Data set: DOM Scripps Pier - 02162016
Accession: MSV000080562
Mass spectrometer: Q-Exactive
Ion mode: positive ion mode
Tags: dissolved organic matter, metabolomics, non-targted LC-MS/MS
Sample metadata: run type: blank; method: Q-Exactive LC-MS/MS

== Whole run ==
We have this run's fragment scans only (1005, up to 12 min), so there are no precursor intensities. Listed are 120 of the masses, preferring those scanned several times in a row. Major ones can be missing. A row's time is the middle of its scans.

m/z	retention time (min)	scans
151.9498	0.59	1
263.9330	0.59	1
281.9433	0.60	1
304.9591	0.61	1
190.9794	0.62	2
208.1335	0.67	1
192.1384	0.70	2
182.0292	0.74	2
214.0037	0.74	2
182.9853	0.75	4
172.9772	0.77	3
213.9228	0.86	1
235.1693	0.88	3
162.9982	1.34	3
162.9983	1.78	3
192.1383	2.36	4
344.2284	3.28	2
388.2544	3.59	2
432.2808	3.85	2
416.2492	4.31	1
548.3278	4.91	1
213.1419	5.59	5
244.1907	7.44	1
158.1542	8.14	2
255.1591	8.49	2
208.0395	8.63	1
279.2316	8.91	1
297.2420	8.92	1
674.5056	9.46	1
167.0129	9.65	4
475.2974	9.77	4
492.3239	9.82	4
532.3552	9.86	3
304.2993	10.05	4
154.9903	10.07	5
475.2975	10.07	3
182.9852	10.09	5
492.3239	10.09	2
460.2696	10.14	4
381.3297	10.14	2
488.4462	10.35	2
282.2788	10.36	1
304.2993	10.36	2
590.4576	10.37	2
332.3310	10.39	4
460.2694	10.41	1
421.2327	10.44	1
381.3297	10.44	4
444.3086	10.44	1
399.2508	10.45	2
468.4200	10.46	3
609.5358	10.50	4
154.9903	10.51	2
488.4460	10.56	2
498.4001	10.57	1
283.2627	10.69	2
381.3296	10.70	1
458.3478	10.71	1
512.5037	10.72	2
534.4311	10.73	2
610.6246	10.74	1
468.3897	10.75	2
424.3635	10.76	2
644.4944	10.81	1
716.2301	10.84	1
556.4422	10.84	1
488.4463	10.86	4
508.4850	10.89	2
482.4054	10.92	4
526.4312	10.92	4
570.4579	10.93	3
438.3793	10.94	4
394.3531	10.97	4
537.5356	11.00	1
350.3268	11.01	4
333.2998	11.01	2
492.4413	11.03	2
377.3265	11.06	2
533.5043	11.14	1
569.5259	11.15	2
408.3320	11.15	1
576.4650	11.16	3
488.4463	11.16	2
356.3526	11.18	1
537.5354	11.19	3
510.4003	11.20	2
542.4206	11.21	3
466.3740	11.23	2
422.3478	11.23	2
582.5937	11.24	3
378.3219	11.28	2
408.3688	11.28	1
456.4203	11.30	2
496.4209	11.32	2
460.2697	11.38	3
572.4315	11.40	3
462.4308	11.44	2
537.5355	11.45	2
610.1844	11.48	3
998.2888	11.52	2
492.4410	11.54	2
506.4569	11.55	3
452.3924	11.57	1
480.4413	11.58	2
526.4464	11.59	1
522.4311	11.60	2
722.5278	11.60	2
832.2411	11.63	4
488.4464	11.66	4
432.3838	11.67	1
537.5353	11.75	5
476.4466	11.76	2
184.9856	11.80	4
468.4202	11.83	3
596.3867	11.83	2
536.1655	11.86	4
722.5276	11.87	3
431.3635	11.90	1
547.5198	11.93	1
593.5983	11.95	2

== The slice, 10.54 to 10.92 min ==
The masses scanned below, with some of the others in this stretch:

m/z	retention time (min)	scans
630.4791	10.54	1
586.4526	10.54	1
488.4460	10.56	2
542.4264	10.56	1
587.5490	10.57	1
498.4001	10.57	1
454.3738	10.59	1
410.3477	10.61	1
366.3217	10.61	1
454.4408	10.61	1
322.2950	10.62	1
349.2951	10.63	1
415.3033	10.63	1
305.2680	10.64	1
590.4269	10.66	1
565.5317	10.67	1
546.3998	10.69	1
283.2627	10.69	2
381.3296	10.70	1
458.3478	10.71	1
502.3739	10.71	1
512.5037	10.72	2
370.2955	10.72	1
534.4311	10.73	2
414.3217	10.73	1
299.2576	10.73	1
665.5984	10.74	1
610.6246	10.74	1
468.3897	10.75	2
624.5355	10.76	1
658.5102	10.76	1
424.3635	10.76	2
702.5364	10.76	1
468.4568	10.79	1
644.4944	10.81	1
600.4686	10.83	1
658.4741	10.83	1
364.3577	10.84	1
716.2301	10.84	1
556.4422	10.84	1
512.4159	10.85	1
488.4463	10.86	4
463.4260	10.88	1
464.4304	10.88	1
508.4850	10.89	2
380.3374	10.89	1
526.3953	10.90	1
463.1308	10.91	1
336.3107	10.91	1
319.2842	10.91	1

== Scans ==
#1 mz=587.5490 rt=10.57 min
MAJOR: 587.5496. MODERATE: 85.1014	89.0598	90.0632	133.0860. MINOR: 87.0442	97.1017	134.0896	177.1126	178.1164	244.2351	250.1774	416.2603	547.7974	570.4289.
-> [M+Na]+ of C36H72N2O2; a weak lead is N-[2-(hexadecanoylamino)ethyl]octadecanamide, CCCCCCCCCCCCCCCCCC(=O)NCCNC(=O)CCCCCCCCCCCCCCC or something close to it. This ion alone may not settle the call. Confidence 0.69.
Peak assignments: 587.5496 C36H72N2NaO2+ precursor; 250.1774 C13H25NNaO2+; 97.1017 C7H13+; 87.0442 C4H7O2+; 85.1014 C6H13+

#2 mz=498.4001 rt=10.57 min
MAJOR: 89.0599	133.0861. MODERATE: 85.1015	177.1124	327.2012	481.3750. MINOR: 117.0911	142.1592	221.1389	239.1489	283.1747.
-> [M+NH4]+ of C25H52O8; a weak lead is CCCCCCCCCCCOCCOCCOCCOCCOCCOCCOCCO or something close to it. Confidence 0.55. Likely class: Organooxygen compounds.
Peak assignments: 481.3750 C25H53O8+; 327.2012 C14H31O8+; 177.1124 C8H17O4+; 133.0861 C6H13O3+; 89.0599 C4H9O2+; 85.1015 C6H13+

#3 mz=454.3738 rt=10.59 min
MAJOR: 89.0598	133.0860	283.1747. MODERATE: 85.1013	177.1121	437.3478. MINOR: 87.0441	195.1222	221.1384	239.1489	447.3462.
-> [M+NH4]+ of C23H48O7; a weak lead is CCCCCCCCCCCOCCOCCOCCOCCOCCOCCO or something close to it. Confidence 0.66.
Peak assignments: 437.3478 C23H49O7+; 283.1747 C12H27O7+; 195.1222 C8H19O5+; 177.1121 C8H17O4+; 133.0860 C6H13O3+; 89.0598 C4H9O2+; 85.1013 C6H13+

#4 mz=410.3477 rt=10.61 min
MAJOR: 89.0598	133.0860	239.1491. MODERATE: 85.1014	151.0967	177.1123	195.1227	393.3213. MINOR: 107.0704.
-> [M+NH4]+ of C21H44O6; a weak lead is 2-[2-[2-[2-(2-undecoxyethoxy)ethoxy]ethoxy]ethoxy]ethanol, CCCCCCCCCCCOCCOCCOCCOCCOCCO or something close to it. Confidence 0.66.
Peak assignments: 393.3213 C21H45O6+; 239.1491 C10H23O6+; 195.1227 C8H19O5+; 151.0967 C6H15O4+; 85.1014 C6H13+

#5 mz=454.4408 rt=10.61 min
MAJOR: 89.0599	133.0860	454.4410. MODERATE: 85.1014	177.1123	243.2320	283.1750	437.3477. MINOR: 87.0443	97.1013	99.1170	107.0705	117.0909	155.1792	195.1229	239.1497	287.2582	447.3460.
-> Low-mass fragments fit 89.0599 C4H9O2+, 85.1014 C6H13+.

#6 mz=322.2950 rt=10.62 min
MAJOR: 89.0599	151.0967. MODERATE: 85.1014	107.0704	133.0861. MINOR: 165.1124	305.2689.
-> [M+NH4]+ of C17H36O4; a weak lead is 2-[2-(2-undecoxyethoxy)ethoxy]ethanol, CCCCCCCCCCCOCCOCCOCCO or something close to it. Confidence 0.69. Likely class: Organooxygen compounds.
Peak assignments: 305.2689 C17H37O4+; 151.0967 C6H15O4+; 107.0704 C4H11O3+; 85.1014 C6H13+

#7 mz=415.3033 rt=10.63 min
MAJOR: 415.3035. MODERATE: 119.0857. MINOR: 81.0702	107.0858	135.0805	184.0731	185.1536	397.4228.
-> Elutes with scan 4, and together they fit one molecule, C21H44O6, as [M+NH4]+ there and [M+Na]+ here. That would make the ion C21H44NaO6+.
Peak assignments: 415.3035 C21H44NaO6+ precursor; 185.1536 C11H21O2+; 135.0805 C9H11O+; 119.0857 C9H11+

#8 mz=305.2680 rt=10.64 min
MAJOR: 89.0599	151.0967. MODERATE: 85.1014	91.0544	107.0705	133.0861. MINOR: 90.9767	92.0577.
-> Elutes with scan 6, and the two masses fit one molecule, C17H36O4, as [M+NH4]+ there and [M+H]+ here. [M+H]+ of C17H36O4; a weak lead is 2-[2-(2-undecoxyethoxy)ethoxy]ethanol, CCCCCCCCCCCOCCOCCOCCO or something close to it. Confidence 0.62.
Peak assignments: 151.0967 C6H15O4+; 107.0705 C4H11O3+; 91.0544 C7H7+; 85.1014 C6H13+

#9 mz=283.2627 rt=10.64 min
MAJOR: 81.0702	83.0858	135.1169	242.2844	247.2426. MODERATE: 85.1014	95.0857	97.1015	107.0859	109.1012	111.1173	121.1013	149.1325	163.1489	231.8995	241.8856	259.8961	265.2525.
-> Ion formula C18H35O2+; adduct and structure open. Confidence 1.00.
Peak assignments: 265.2525 C18H33O+; 247.2426 C18H31+; 149.1325 C11H17+; 135.1169 C10H15+; 121.1013 C9H13+; 111.1173 C8H15+; 109.1012 C8H13+; 107.0859 C8H11+; 97.1015 C7H13+; 95.0857 C7H11+; 85.1014 C6H13+; 83.0858 C6H11+; 81.0702 C6H9+

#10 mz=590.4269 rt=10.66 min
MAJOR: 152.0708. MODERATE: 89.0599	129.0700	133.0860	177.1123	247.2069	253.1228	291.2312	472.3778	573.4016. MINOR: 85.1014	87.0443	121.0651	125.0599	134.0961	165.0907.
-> Best ion formula, uncertain: C31H60NO9+. Confidence 0.77.
Peak assignments: 573.4016 C31H57O9+; 472.3778 C30H50NO3+; 291.2312 C19H31O2+; 253.1228 C17H17O2+; 247.2069 C17H27O+; 152.0708 C8H10NO2+; 129.0700 C10H9+; 121.0651 C8H9O+; 85.1014 C6H13+

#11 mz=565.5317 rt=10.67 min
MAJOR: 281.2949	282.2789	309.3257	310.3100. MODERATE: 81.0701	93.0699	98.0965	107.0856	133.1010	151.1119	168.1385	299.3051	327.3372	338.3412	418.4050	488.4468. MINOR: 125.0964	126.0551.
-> Ranked ion formulas (unconfirmed): C35H69N2O3+, score 0.53. The first would be C35H68N2O3 as [M+H]+. If C35H69N2O3+: assigned ions: 488.4468 C32H58NO2+, 418.4050 C28H52NO+, 338.3412 C22H44NO+, 327.3372 C20H43N2O+, 310.3100 C20H40NO+, 309.3257 C20H41N2+, 299.3051 C18H39N2O+, 282.2789 C18H36NO+, 281.2949 C18H37N2+, 168.1385 C10H18NO+, 151.1119 C10H15O+, 133.1010 C10H13+, 107.0856 C8H11+, 98.0965 C6H12N+, 93.0699 C7H9+, 81.0701 C6H9+.

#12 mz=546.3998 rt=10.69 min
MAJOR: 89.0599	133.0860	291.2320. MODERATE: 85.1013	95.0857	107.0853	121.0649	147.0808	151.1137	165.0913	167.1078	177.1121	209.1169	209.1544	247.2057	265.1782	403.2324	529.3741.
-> [M+NH4]+ of C29H52O8; a weak lead is CCCCCCCCCc1ccc(OCCOCCOCCOCCOCCOCCOCCO)cc1 or something close to it. Confidence 0.52.
Peak assignments: 529.3741 C29H53O8+; 403.2324 C20H35O8+; 291.2320 C19H31O2+; 247.2057 C17H27O+; 209.1544 C13H21O2+; 209.1169 C12H17O3+; 167.1078 C10H15O2+; 165.0913 C10H13O2+; 147.0808 C10H11O+; 121.0649 C8H9O+; 107.0853 C8H11+; 95.0857 C7H11+; 85.1013 C6H13+
Ranked candidates for C29H52O8 [M+NH4]+: CCCCCCCCCc1ccc(OCCOCCOCCOCCOCCOCCOCCO)cc1, p=22%; CCCCCCC(C)(C)c1ccc(OCCOCCOCCOCCOCCOCCOCCO)cc1, p=18%; something else, p=60%

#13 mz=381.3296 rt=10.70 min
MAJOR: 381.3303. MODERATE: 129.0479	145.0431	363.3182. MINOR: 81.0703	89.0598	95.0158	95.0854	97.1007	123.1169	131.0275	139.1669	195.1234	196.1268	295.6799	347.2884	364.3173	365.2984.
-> Neutral losses: H2O to 363.3182. Low-mass fragments fit 89.0598 C4H9O2+.

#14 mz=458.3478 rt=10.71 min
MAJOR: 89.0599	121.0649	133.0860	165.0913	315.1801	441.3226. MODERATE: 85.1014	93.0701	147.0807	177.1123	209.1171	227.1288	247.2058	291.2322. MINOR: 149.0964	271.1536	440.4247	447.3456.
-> Ion C25H48NO6+, likely [M+NH4]+ of C25H44O6; structure open. Confidence 1.00.
Peak assignments: 441.3226 C25H45O6+; 315.1801 C16H27O6+; 247.2058 C17H27O+; 227.1288 C12H19O4+; 209.1171 C12H17O3+; 165.0913 C10H13O2+; 147.0807 C10H11O+; 121.0649 C8H9O+; 93.0701 C7H9+; 85.1014 C6H13+
Ranked candidates for C25H44O6 [M+NH4]+: CCCCCCC(C)(C)c1ccc(OCCOCCOCCOCCOCCO)cc1, p=28%; CCCCCCCCCc1ccc(OCCOCCOCCOCCOCCO)cc1, p=14%; something else, p=58%

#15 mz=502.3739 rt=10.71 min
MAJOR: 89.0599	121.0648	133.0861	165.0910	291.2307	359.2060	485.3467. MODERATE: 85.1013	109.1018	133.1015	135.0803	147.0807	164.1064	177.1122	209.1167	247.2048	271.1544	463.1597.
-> Ion C27H52NO7+, likely [M+NH4]+ of C27H48O7; structure open. Confidence 0.98.
Peak assignments: 485.3467 C27H49O7+; 359.2060 C18H31O7+; 271.1544 C14H23O5+; 247.2048 C17H27O+; 209.1167 C12H17O3+; 165.0910 C10H13O2+; 164.1064 C10H14NO+; 147.0807 C10H11O+; 135.0803 C9H11O+; 133.1015 C10H13+; 121.0648 C8H9O+; 109.1018 C8H13+; 85.1013 C6H13+
Ranked candidates for C27H48O7 [M+NH4]+: CCCCCCC(C)(C)c1ccc(OCCOCCOCCOCCOCCOCCO)cc1, p=21%; CCCCCCCCCc1ccc(OCCOCCOCCOCCOCCOCCO)cc1, p=14%; something else, p=65%

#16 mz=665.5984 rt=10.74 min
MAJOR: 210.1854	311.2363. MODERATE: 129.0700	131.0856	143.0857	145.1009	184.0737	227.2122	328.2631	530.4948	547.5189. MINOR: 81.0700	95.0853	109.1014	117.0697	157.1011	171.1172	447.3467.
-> Low-mass fragments fit 145.1009 C11H13+, 143.0857 C11H11+, 131.0856 C10H11+, 129.0700 C10H9+. Ranked ion formulas (unconfirmed): C44H77N2O2+, score 0.29.

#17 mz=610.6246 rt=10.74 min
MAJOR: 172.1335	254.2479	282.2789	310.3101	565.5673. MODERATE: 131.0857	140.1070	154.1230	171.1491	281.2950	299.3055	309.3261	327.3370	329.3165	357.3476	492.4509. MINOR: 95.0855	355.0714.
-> Neutral losses: C2H7N to 565.5673. Low-mass fragments fit 131.0857 C10H11+. Ranked ion formulas (unconfirmed): C38H80N3O2+, score 0.24.

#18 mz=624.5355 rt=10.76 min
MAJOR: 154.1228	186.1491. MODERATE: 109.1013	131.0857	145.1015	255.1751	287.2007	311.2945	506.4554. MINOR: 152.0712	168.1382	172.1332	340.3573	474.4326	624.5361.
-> Ranked ion formulas (unconfirmed): C41H70NO3+, score 0.60. If C41H70NO3+: assigned ions: 506.4554 C32H60NO3+, 474.4326 C31H56NO2+, 340.3573 C22H46NO+, 311.2945 C20H39O2+, 287.2007 C19H27O2+, 255.1751 C18H23O+, 186.1491 C10H20NO2+, 154.1228 C9H16NO+, 145.1015 C11H13+, 131.0857 C10H11+, 109.1013 C8H13+.

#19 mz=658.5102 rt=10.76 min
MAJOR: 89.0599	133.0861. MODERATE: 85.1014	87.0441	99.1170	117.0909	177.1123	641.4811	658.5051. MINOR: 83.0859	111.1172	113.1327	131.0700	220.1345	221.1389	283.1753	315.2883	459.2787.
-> [M+NH4]+ of C33H68O11; a weak lead is C13-Alcohol-10-ethoxylate, CCCCCCCCCCCCCOCCOCCOCCOCCOCCOCCOCCOCCOCCOCCO or something close to it. Confidence 0.52.
Peak assignments: 658.5051 C33H72NO11+ precursor; 641.4811 C33H69O11+; 177.1123 C8H17O4+; 133.0861 C6H13O3+; 117.0909 C6H13O2+; 99.1170 C7H15+; 89.0599 C4H9O2+; 87.0441 C4H7O2+; 85.1014 C6H13+
Ranked candidates for C33H68O11 [M+NH4]+: C13-Alcohol-10-ethoxylate, CCCCCCCCCCCCCOCCOCCOCCOCCOCCOCCOCCOCCOCCOCCO, p=41%; CC(C)CCCCCCCCCCOCCOCCOCCOCCOCCOCCOCCOCCOCCOCCO, p=5%; something else, p=54%

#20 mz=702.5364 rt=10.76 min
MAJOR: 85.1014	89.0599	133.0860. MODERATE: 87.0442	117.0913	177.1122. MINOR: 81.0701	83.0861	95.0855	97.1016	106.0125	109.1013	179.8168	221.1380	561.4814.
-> Ion C35H76NO12+, likely [M+NH4]+ of C35H72O12; structure open. Confidence 0.79.
Peak assignments: 177.1122 C8H17O4+; 133.0860 C6H13O3+; 117.0913 C6H13O2+; 109.1013 C8H13+; 89.0599 C4H9O2+; 87.0442 C4H7O2+; 85.1014 C6H13+
Ranked candidates for C35H72O12 [M+NH4]+: CCCCCCCCCCCCCOCCOCCOCCOCCOCCOCCOCCOCCOCCOCCOCCO, p=47%; CC(C)CCCCCCCCCCOCCOCCOCCOCCOCCOCCOCCOCCOCCOCCOCCO, p=4%; something else, p=49%

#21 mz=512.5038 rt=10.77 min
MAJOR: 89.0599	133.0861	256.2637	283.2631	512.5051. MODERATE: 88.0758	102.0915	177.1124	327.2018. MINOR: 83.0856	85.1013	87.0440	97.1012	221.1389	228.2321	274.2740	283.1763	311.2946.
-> Best ion formula, uncertain: C32H66NO3+. Confidence 0.87.
Peak assignments: 512.5051 C32H66NO3+ precursor; 311.2946 C20H39O2+; 283.2631 C18H35O2+; 274.2740 C16H36NO2+; 256.2637 C16H34NO+; 228.2321 C14H30NO+; 102.0915 C5H12NO+; 88.0758 C4H10NO+; 85.1013 C6H13+

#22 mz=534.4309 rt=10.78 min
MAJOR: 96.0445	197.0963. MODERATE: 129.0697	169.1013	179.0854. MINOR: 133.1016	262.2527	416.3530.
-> Ranked ion formulas (unconfirmed): C36H56NO2+, score 0.88. If C36H56NO2+: fragment formulas: 262.2527 C18H32N+, 197.0963 C14H13O+, 179.0854 C14H11+, 169.1013 C13H13+, 129.0697 C10H9+, 96.0445 C5H6NO+.

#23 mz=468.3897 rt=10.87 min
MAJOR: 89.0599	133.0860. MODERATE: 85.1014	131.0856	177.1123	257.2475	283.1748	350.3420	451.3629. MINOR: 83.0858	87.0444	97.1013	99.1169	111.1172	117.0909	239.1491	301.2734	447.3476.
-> Ion C24H54NO7+, likely [M+NH4]+ of C24H50O7; structure open. Confidence 0.81.
Peak assignments: 451.3629 C24H51O7+; 350.3420 C23H44NO+; 283.1748 C12H27O7+; 257.2475 C16H33O2+; 131.0856 C10H11+; 85.1014 C6H13+
Ranked candidates for C24H50O7 [M+NH4]+: Hexaethylene glycol monododecyl ether, CCCCCCCCCCCCOCCOCCOCCOCCOCCOCCO, p=29%; CCCCCCCCCCC(C)OCCOCCOCCOCCOCCOCCO (in silico), p=5%; something else, p=66%

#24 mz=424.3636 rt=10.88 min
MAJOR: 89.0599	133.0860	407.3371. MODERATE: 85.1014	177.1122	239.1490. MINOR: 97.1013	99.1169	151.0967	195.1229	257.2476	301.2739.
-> Likely Laureth-5, CCCCCCCCCCCCOCCOCCOCCOCCOCCO or a close isomer (C22H46O6, [M+NH4]+). Confidence 0.82. Likely class: Organooxygen compounds.
Peak assignments: 407.3371 C22H47O6+; 239.1490 C10H23O6+; 151.0967 C6H15O4+; 85.1014 C6H13+

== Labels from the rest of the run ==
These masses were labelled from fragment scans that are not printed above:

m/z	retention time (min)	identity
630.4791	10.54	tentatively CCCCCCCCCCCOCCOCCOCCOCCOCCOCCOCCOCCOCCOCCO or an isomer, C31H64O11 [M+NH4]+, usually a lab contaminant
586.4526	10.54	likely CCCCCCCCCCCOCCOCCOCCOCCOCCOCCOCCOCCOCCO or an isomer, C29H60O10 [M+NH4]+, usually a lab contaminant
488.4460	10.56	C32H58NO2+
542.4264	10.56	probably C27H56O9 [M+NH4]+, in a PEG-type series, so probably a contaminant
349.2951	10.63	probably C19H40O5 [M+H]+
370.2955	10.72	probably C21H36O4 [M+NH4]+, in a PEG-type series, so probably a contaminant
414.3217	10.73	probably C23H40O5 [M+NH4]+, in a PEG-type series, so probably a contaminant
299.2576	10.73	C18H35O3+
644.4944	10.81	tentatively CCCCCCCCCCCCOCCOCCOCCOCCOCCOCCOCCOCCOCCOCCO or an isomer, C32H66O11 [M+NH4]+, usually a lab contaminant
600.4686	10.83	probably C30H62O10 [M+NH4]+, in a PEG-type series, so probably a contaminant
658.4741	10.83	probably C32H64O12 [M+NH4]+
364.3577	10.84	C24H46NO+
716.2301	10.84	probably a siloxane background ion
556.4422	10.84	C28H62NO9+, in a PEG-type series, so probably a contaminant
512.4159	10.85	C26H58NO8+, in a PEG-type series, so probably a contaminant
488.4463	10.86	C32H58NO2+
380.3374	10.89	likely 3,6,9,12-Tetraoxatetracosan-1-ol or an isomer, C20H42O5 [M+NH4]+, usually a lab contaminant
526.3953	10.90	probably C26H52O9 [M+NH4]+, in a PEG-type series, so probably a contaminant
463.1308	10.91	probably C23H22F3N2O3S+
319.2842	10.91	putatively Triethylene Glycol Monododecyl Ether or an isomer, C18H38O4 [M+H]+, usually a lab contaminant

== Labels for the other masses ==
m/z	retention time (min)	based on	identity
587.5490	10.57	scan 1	tentatively N-[2-(hexadecanoylamino)ethyl]octadecanamide or an isomer, C36H72N2O2 [M+Na]+, usually a lab contaminant
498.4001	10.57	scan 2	tentatively CCCCCCCCCCCOCCOCCOCCOCCOCCOCCOCCO or an isomer, C25H52O8 [M+NH4]+, usually a lab contaminant
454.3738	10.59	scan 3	tentatively CCCCCCCCCCCOCCOCCOCCOCCOCCOCCO or an isomer, C23H48O7 [M+NH4]+, usually a lab contaminant
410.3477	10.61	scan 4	tentatively 2-[2-[2-[2-(2-undecoxyethoxy)ethoxy]ethoxy]ethoxy]ethanol or an isomer, C21H44O6 [M+NH4]+, usually a lab contaminant
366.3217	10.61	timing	probably [M+NH4]+ of the molecule that gives 349.2951 (C19H40O5)
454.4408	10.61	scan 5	not assigned
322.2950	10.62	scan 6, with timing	probably [M+NH4]+ of the molecule that gives 305.2680 (tentatively 2-[2-(2-undecoxyethoxy)ethoxy]ethanol or an isomer), usually a lab contaminant
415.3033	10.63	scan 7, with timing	probably [M+Na]+ of the molecule that gives 410.3477 (C21H44O6), usually a lab contaminant
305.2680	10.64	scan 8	tentatively 2-[2-(2-undecoxyethoxy)ethoxy]ethanol or an isomer, C17H36O4 [M+H]+, usually a lab contaminant
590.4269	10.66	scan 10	tentatively C31H60NO9+, in a PEG-type series, so probably a contaminant
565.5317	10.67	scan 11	not assigned
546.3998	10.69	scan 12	tentatively CCCCCCCCCc1ccc(OCCOCCOCCOCCOCCOCCOCCO)cc1 or an isomer, C29H52O8 [M+NH4]+, usually a lab contaminant
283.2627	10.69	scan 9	C18H35O2+
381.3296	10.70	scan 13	not assigned
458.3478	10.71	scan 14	probably C25H44O6 [M+NH4]+, in a PEG-type series, so probably a contaminant
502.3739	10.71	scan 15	probably C27H48O7 [M+NH4]+, in a PEG-type series, so probably a contaminant
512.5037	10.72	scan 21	tentatively C32H66NO3+
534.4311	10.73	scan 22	not assigned
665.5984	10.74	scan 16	not assigned
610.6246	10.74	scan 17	not assigned
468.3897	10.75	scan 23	probably C24H50O7 [M+NH4]+, in a PEG-type series, so probably a contaminant
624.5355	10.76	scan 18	not assigned
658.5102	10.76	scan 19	tentatively C13-Alcohol-10-ethoxylate or an isomer, C33H68O11 [M+NH4]+, usually a lab contaminant
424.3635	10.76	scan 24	likely Laureth-5 or an isomer, C22H46O6 [M+NH4]+, usually a lab contaminant
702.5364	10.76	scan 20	probably C35H72O12 [M+NH4]+
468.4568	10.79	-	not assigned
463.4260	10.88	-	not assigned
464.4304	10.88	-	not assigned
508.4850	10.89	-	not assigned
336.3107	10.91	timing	probably [M+NH4]+ of the molecule that gives 319.2842 (putatively Triethylene Glycol Monododecyl Ether or an isomer), usually a lab contaminant

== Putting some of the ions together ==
- At 10.61 min, 2 masses probably come from one molecule, tentatively 2-[2-[2-[2-(2-undecoxyethoxy)ethoxy]ethoxy]ethoxy]ethanol or an isomer (C21H44O6), usually a lab contaminant: 410.3477 [M+NH4]+ and 415.3033 [M+Na]+.
- At 10.63 min, 2 masses probably come from one molecule, C19H40O5: 349.2951 [M+H]+ and 366.3217 [M+NH4]+.
- At 10.64 min, 2 masses probably come from one molecule, tentatively 2-[2-(2-undecoxyethoxy)ethoxy]ethanol or an isomer (C17H36O4), usually a lab contaminant: 305.2680 [M+H]+ and 322.2950 [M+NH4]+.
- At 10.91 min, 2 masses probably come from one molecule, putatively Triethylene Glycol Monododecyl Ether or an isomer (C18H38O4), usually a lab contaminant: 319.2842 [M+H]+ and 336.3107 [M+NH4]+.